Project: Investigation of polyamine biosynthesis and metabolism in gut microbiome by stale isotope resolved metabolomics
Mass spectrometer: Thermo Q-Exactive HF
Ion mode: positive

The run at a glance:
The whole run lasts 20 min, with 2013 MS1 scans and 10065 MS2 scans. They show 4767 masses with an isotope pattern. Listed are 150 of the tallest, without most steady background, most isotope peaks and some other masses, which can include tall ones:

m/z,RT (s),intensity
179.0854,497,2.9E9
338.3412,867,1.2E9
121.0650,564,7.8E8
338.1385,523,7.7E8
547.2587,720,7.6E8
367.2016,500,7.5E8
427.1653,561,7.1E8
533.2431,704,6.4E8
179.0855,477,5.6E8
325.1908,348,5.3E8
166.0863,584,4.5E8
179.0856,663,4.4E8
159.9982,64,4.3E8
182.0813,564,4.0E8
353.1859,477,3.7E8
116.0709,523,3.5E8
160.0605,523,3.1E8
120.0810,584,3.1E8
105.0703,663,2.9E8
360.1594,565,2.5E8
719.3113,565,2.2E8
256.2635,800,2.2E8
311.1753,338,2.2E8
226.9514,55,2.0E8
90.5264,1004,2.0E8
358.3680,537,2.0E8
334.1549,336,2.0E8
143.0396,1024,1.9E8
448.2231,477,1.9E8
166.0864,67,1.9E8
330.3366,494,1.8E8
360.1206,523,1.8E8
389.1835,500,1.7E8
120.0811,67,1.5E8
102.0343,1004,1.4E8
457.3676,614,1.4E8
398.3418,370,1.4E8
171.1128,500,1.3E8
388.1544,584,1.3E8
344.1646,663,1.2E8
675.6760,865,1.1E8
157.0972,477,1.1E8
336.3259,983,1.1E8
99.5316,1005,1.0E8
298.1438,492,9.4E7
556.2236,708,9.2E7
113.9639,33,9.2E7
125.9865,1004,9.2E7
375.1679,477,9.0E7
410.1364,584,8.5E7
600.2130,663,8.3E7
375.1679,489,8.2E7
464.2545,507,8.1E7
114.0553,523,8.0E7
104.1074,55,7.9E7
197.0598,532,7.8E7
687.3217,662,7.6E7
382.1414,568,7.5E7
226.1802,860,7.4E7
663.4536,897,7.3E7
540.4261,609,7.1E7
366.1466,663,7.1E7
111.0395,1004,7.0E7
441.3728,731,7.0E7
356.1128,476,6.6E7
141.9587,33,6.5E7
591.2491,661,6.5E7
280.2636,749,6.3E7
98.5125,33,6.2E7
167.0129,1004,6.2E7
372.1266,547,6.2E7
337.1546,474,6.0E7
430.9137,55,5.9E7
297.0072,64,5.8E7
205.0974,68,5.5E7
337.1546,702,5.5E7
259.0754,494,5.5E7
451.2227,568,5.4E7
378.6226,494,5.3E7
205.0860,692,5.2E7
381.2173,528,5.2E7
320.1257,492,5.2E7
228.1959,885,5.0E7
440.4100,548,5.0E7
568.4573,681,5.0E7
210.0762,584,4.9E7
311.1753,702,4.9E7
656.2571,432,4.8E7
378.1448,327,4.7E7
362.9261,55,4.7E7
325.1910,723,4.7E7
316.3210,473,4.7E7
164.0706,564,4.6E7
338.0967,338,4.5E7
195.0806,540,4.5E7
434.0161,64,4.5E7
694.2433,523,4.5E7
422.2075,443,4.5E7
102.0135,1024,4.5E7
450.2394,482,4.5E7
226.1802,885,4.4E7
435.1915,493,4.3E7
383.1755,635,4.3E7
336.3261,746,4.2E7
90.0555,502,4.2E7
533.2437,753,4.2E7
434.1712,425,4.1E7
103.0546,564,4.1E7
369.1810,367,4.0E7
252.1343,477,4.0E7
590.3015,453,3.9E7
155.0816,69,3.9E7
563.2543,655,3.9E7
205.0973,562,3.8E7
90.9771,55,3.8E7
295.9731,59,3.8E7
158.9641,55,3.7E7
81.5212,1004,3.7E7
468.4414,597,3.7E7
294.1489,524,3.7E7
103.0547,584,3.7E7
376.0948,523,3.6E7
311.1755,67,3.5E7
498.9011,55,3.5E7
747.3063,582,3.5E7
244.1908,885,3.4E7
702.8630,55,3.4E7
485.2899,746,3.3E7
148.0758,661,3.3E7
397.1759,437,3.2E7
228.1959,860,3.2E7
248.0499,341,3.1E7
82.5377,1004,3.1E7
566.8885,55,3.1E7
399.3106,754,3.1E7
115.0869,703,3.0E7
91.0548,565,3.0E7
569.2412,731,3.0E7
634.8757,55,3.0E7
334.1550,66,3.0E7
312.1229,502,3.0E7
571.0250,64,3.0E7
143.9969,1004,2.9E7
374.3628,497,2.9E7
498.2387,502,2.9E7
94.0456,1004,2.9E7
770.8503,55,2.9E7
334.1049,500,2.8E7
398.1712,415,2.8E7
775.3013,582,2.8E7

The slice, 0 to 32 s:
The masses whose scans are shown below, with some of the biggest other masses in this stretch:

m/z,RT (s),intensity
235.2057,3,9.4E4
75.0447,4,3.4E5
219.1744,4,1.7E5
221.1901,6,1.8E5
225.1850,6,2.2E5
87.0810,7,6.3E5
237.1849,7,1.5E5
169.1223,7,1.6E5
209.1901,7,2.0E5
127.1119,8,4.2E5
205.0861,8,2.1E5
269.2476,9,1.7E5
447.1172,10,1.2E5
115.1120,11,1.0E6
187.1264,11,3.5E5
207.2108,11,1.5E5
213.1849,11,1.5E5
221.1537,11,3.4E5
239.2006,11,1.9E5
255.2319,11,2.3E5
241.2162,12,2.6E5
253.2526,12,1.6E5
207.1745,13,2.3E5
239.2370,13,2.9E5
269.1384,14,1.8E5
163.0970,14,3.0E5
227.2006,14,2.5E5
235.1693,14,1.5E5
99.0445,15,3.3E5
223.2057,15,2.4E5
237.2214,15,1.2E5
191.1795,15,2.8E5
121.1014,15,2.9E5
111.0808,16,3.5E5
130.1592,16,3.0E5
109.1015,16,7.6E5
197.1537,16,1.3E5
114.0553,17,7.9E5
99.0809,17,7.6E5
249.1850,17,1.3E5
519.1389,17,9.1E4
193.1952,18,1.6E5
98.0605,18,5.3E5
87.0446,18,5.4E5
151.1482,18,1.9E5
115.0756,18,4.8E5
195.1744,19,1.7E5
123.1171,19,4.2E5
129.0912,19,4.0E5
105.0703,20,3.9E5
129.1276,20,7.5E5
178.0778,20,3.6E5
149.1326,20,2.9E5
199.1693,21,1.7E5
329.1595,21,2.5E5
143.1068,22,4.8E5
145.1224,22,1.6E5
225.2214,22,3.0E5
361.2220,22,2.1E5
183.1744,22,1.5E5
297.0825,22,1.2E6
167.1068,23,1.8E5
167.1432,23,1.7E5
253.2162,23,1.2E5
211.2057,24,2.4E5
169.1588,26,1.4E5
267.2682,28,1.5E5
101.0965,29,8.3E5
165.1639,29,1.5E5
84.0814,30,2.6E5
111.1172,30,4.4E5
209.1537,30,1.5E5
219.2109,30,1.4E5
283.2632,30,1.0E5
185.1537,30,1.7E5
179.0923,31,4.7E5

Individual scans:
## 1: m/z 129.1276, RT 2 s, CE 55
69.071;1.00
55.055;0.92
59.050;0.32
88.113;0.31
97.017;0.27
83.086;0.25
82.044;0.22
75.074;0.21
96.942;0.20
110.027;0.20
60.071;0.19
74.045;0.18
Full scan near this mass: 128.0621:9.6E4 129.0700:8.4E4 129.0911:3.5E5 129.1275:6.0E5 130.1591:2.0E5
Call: Likely formula C8H16O ([M+H]+, ion C8H17O+). A better scan would help confirm this.
Peak assignments:
- 55.055 C4H7+
- 59.050 C3H7O+
- 69.071 C5H9+
- 83.086 C6H11+

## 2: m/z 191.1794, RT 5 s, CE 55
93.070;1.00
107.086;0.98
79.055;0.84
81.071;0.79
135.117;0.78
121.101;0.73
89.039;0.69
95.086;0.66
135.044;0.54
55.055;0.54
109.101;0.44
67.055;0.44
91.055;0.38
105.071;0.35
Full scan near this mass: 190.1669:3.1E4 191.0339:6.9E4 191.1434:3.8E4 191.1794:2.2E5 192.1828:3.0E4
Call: Ion formula C14H23+; adduct and structure open.
Peak assignments:
- 55.055 C4H7+
- 67.055 C5H7+
- 79.055 C6H7+
- 81.071 C6H9+
- 91.055 C7H7+
- 93.070 C7H9+
- 95.086 C7H11+
- 105.071 C8H9+
- 107.086 C8H11+
- 109.101 C8H13+
- 121.101 C9H13+
- 135.117 C10H15+

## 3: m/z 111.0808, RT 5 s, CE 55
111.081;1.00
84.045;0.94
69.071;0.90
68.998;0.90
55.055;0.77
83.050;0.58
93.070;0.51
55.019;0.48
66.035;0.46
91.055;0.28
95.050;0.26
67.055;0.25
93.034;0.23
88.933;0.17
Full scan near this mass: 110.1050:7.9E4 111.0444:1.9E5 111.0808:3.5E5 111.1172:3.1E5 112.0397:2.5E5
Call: Likely formula C7H10O ([M+H]+, ion C7H11O+). The spectrum may be mixed.
Peak assignments:
- 55.019 C3H3O+
- 55.055 C4H7+
- 67.055 C5H7+
- 69.071 C5H9+
- 83.050 C5H7O+
- 93.070 C7H9+
- 95.050 C6H7O+
- 111.081 precursor

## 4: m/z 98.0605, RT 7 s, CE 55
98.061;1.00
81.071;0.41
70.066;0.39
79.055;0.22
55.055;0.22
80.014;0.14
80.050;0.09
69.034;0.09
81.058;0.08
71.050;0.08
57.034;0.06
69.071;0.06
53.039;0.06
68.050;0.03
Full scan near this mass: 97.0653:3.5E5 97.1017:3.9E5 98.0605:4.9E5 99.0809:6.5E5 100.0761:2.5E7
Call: Neutral losses: H2O to 80.050, HCN to 71.050, CO to 70.066, HNCO to 55.055. By mass alone: 80.050 C5H6N+, 71.050 C4H7O+, 70.066 C4H8N+, 69.034 C4H5O+, 68.050 C4H6N+.

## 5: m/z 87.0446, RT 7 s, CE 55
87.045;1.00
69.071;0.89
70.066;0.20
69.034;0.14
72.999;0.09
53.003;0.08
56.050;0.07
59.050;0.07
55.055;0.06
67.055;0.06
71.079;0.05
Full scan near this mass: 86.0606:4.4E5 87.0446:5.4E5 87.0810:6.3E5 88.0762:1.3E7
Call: By mass alone: 69.034 C4H5O+. The spectrum may be mixed.

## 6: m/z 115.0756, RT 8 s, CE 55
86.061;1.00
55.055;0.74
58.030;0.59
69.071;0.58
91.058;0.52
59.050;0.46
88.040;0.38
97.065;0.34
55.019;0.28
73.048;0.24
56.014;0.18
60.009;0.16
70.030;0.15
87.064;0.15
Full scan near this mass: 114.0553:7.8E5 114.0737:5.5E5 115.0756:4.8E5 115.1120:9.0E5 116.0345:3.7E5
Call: Ion formula probably C6H11O2+. Some main peaks are unassigned, so the spectrum may be mixed. The spectrum may be mixed.

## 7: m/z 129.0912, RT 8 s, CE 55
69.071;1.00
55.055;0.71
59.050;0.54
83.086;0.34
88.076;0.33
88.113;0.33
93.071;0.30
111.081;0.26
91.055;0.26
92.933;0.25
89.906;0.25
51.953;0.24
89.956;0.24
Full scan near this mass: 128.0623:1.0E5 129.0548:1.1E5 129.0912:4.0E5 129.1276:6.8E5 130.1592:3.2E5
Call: Likely formula C7H12O2 ([M+H]+, ion C7H13O2+).
Chance of each structure for C7H12O2 [M+H]+:
- Cyclohexanecarboxylic acid, O=C(O)C1CCCCC1 0.06
- 5-propyloxolan-2-one, CCCC1CCC(=O)O1 0.04
- something else 0.90
Peak assignments:
- 55.055 C4H7+
- 59.050 C3H7O+
- 69.071 C5H9+
- 83.086 C6H11+
- 93.071 C7H9+
- 111.081 C7H11O+

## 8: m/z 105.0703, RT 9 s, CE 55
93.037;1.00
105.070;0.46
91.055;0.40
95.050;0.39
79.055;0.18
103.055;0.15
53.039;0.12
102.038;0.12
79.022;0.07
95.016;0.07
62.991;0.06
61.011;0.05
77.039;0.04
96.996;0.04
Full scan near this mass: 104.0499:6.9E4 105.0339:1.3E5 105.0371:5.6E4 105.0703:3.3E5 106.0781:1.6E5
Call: Ion formula C8H9+; adduct and structure open. May be an in-source fragment. Some main peaks are unassigned, so the spectrum may be mixed.

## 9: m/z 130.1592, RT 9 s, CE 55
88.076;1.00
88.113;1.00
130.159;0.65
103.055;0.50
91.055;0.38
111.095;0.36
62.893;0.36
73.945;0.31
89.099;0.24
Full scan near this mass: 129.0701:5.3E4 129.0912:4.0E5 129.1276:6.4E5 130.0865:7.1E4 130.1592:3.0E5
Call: Ion formula probably C8H20N+.

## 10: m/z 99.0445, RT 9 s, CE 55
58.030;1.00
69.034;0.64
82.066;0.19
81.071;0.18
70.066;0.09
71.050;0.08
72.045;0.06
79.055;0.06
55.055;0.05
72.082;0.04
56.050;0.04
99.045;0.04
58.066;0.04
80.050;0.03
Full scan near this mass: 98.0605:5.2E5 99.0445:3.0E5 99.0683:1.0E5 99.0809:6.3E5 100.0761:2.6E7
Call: Neutral losses: CH2O to 69.034. By mass alone: 71.050 C4H7O+, 69.034 C4H5O+. The spectrum may be mixed.

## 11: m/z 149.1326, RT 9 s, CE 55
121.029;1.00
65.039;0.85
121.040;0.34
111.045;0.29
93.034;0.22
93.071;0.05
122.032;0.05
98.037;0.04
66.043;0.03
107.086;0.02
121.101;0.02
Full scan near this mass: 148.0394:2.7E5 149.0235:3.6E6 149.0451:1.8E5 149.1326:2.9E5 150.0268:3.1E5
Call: Ion formula C11H17+; adduct and structure open. This ion alone may not settle the call. The spectrum may be mixed.

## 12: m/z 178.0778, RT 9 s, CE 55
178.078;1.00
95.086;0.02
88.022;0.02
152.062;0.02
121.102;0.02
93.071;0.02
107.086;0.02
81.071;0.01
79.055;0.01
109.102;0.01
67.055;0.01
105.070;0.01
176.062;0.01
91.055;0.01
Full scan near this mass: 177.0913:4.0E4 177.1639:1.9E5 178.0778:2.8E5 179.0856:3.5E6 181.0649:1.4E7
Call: No annotation.

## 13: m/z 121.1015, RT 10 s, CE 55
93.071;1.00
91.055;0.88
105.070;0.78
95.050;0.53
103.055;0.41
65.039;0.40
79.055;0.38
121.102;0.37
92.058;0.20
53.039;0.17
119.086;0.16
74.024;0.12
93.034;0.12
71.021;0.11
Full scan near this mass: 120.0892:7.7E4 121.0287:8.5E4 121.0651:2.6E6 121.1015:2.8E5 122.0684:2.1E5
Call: Ion formula C9H13+; adduct and structure open.
Peak assignments:
- 53.039 C4H5+
- 65.039 C5H5+
- 79.055 C6H7+
- 91.055 C7H7+
- 93.071 C7H9+
- 105.070 C8H9+
- 121.102 precursor

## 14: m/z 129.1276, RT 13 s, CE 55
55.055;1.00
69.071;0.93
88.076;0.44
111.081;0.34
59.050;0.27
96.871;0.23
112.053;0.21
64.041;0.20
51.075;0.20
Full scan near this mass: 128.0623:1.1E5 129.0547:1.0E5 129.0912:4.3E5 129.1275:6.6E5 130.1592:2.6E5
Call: Likely formula C8H16O ([M+H]+, ion C8H17O+). A better scan would help confirm this. The spectrum may be mixed.
Peak assignments:
- 55.055 C4H7+
- 59.050 C3H7O+
- 69.071 C5H9+

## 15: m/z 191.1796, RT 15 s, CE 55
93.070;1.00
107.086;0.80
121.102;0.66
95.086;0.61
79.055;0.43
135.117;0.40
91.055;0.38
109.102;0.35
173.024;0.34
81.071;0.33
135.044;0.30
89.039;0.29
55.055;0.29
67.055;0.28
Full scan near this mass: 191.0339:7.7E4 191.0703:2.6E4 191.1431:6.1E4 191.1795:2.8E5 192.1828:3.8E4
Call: Ion formula C14H23+; adduct and structure open.
Peak assignments:
- 55.055 C4H7+
- 67.055 C5H7+
- 79.055 C6H7+
- 81.071 C6H9+
- 91.055 C7H7+
- 93.070 C7H9+
- 95.086 C7H11+
- 107.086 C8H11+
- 109.102 C8H13+
- 121.102 C9H13+
- 135.117 C10H15+

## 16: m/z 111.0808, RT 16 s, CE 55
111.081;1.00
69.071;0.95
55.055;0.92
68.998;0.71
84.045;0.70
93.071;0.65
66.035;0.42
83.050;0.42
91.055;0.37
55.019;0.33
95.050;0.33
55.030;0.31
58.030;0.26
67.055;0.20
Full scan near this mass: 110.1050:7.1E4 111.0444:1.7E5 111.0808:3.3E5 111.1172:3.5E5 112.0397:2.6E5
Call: Likely formula C7H10O ([M+H]+, ion C7H11O+). The spectrum may be mixed.
Peak assignments:
- 55.019 C3H3O+
- 55.055 C4H7+
- 67.055 C5H7+
- 69.071 C5H9+
- 83.050 C5H7O+
- 93.071 C7H9+
- 95.050 C6H7O+
- 111.081 precursor

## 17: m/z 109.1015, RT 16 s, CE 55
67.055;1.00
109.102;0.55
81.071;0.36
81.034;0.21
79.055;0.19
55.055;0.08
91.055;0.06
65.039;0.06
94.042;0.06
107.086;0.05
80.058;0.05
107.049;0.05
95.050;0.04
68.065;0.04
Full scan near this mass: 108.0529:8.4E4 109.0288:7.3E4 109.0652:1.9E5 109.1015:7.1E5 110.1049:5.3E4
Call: Ion formula C8H13+; adduct and structure open.
Peak assignments:
- 55.055 C4H7+
- 65.039 C5H5+
- 67.055 C5H7+
- 79.055 C6H7+
- 81.071 C6H9+
- 109.102 precursor

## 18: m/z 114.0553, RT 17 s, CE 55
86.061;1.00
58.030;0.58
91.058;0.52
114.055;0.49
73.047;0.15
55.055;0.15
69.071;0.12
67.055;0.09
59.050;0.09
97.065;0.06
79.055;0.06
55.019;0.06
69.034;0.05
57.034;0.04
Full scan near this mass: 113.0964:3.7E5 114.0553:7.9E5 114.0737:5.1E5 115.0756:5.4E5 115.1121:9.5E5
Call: Ion formula C5H8NO2+; adduct and structure open.
Chance of each structure:
- 4-(methylamino)-4-oxobutanoic acid, CNC(=O)CCC(=O)O as [M+H-H2O]+ 0.18
- N-Methylsuccinimide, CN1C(=O)CCC1=O as [M+H]+ 0.06
- something else 0.76
Peak assignments:
- 55.019 C3H3O+
- 55.055 C4H7+
- 58.030 C2H4NO+
- 59.050 C3H7O+
- 69.034 C4H5O+
- 86.061 C4H8NO+
- 114.055 precursor

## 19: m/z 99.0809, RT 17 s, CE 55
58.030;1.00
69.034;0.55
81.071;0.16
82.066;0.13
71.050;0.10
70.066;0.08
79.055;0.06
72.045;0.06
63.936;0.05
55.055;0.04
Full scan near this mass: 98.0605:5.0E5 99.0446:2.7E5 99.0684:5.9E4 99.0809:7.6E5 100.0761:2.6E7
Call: Ion formula probably C6H11O+. Some main peaks are unassigned, so the spectrum may be mixed.

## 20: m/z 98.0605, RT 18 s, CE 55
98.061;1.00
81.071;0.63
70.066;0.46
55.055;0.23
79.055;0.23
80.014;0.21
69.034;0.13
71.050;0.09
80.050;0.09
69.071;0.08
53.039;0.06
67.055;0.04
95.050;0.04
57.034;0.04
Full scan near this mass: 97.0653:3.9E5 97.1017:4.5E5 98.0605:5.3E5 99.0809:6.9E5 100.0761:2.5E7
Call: Neutral losses: H2O to 80.050, HCN to 71.050, CO to 70.066, HNCO to 55.055. By mass alone: 80.050 C5H6N+, 71.050 C4H7O+, 70.066 C4H8N+, 69.034 C4H5O+.

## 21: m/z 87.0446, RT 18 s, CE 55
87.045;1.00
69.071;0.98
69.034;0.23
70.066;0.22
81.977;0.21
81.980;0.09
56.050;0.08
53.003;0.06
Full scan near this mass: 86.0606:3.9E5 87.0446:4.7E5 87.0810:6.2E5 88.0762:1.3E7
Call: By mass alone: 69.034 C4H5O+. The spectrum may be mixed.

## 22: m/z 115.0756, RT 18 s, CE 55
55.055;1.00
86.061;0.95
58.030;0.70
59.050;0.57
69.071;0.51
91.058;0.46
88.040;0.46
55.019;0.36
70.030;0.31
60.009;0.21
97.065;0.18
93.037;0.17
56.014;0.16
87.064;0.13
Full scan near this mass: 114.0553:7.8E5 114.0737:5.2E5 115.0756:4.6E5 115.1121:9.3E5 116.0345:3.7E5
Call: Ion formula probably C6H11O2+. Some main peaks are unassigned, so the spectrum may be mixed. The spectrum may be mixed.

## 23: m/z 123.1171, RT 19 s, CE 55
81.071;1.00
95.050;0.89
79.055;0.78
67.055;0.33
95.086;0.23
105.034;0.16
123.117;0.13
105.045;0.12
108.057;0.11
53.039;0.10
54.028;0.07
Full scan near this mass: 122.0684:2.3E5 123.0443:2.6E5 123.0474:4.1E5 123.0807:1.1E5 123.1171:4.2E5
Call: Ion formula C9H15+; adduct and structure open.
Peak assignments:
- 53.039 C4H5+
- 67.055 C5H7+
- 79.055 C6H7+
- 81.071 C6H9+
- 95.086 C7H11+
- 123.117 precursor

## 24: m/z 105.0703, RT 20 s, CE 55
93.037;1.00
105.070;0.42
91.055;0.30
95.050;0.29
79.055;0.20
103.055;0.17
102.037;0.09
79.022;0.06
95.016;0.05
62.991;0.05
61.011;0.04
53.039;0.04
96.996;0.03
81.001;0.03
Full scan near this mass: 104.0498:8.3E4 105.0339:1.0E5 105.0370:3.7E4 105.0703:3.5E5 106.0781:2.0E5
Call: Ion formula C8H9+; adduct and structure open. May be an in-source fragment. Some main peaks are unassigned, so the spectrum may be mixed.

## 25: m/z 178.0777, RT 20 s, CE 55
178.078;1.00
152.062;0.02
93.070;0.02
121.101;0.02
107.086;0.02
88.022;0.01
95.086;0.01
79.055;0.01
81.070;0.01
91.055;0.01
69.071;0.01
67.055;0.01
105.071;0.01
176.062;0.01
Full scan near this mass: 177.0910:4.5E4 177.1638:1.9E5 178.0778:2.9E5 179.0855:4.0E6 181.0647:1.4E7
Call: Not annotated.

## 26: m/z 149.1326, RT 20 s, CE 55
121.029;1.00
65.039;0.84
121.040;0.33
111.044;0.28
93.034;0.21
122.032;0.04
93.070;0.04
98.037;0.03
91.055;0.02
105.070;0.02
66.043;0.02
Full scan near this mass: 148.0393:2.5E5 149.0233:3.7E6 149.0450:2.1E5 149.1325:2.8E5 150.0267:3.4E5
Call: Ion formula C11H17+; adduct and structure open. This ion alone may not settle the call. The spectrum may be mixed.

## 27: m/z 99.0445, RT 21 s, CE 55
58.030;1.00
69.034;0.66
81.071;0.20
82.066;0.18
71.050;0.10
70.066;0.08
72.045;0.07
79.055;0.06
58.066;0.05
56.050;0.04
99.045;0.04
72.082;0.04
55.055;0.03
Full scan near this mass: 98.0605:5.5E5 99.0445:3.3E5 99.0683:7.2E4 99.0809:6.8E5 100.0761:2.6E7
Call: Ion formula probably C5H7O2+. The call may need more than this one scan. Some main peaks are unassigned, so the spectrum may be mixed. The spectrum may be mixed.

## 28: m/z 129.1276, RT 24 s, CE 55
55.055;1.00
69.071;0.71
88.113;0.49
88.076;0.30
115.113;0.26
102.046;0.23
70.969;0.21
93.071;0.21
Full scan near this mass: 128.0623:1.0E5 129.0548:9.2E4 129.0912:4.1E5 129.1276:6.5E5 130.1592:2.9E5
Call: Likely formula C8H16O ([M+H]+, ion C8H17O+).
Peak assignments:
- 55.055 C4H7+
- 69.071 C5H9+
- 115.113 C7H15O+

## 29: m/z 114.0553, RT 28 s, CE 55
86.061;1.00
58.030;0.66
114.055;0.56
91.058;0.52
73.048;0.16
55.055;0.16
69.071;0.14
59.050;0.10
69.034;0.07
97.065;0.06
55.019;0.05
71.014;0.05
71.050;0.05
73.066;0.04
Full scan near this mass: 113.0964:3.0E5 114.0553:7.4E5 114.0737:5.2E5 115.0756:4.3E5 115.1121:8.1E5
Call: Ion formula C5H8NO2+; adduct and structure open.
Chance of each structure:
- 4-(methylamino)-4-oxobutanoic acid, CNC(=O)CCC(=O)O as [M+H-H2O]+ 0.18
- N-Methylsuccinimide, CN1C(=O)CCC1=O as [M+H]+ 0.06
- something else 0.76
Peak assignments:
- 55.019 C3H3O+
- 55.055 C4H7+
- 58.030 C2H4NO+
- 59.050 C3H7O+
- 69.034 C4H5O+
- 71.014 C3H3O2+
- 71.050 C4H7O+
- 86.061 C4H8NO+
- 114.055 precursor

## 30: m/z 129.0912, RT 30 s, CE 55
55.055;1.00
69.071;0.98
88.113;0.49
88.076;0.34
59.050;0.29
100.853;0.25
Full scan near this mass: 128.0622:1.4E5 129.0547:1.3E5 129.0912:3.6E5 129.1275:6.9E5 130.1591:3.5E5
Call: Likely formula C7H12O2 ([M+H]+, ion C7H13O2+).
Chance of each structure for C7H12O2 [M+H]+:
- Cyclohexanecarboxylic acid, O=C(O)C1CCCCC1 0.06
- 5-propyloxolan-2-one, CCCC1CCC(=O)O1 0.04
- something else 0.90
Peak assignments:
- 55.055 C4H7+
- 59.050 C3H7O+
- 69.071 C5H9+

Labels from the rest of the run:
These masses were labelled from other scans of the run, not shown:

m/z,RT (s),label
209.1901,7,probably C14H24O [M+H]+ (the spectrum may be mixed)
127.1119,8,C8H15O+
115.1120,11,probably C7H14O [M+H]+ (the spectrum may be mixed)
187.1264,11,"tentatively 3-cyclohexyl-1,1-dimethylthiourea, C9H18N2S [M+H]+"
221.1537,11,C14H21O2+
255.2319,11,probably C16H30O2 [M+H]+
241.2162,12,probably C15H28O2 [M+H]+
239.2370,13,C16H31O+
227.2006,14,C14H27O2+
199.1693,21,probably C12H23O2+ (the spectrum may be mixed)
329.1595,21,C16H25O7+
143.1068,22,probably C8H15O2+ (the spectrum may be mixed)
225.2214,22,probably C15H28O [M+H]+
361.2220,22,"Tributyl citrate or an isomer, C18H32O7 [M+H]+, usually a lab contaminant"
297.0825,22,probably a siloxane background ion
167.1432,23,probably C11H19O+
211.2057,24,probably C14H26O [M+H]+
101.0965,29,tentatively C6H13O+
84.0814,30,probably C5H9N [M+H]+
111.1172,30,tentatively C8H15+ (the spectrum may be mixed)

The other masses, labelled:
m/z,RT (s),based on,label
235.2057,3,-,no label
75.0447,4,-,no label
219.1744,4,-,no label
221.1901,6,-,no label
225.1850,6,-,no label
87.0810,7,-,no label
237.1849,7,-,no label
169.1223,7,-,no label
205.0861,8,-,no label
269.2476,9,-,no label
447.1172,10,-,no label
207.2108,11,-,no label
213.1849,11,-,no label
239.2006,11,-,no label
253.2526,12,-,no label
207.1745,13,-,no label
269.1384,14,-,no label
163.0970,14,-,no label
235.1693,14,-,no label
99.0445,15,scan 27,tentatively C5H7O2+ (the spectrum may be mixed)
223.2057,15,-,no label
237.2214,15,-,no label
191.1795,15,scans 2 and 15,C14H23+
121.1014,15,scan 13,C9H13+
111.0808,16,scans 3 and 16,probably C7H10O [M+H]+ (the spectrum may be mixed)
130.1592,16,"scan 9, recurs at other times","tentatively C8H20N+ (perhaps background, or a peak's tail)"
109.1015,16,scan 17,C8H13+
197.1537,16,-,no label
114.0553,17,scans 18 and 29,C5H8NO2+
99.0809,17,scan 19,tentatively C6H11O+ (the spectrum may be mixed)
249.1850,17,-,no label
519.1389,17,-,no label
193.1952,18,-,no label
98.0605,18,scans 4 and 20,no label
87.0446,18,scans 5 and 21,no label
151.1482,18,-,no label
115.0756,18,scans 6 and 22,tentatively C6H11O2+ (the spectrum may be mixed)
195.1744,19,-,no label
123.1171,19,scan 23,C9H15+
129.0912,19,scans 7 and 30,probably C7H12O2 [M+H]+
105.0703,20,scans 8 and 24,probably C8H9+ (the spectrum may be mixed)
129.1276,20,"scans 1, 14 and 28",probably C8H16O [M+H]+
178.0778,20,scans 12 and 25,no label
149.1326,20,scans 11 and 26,probably C11H17+ (the spectrum may be mixed)
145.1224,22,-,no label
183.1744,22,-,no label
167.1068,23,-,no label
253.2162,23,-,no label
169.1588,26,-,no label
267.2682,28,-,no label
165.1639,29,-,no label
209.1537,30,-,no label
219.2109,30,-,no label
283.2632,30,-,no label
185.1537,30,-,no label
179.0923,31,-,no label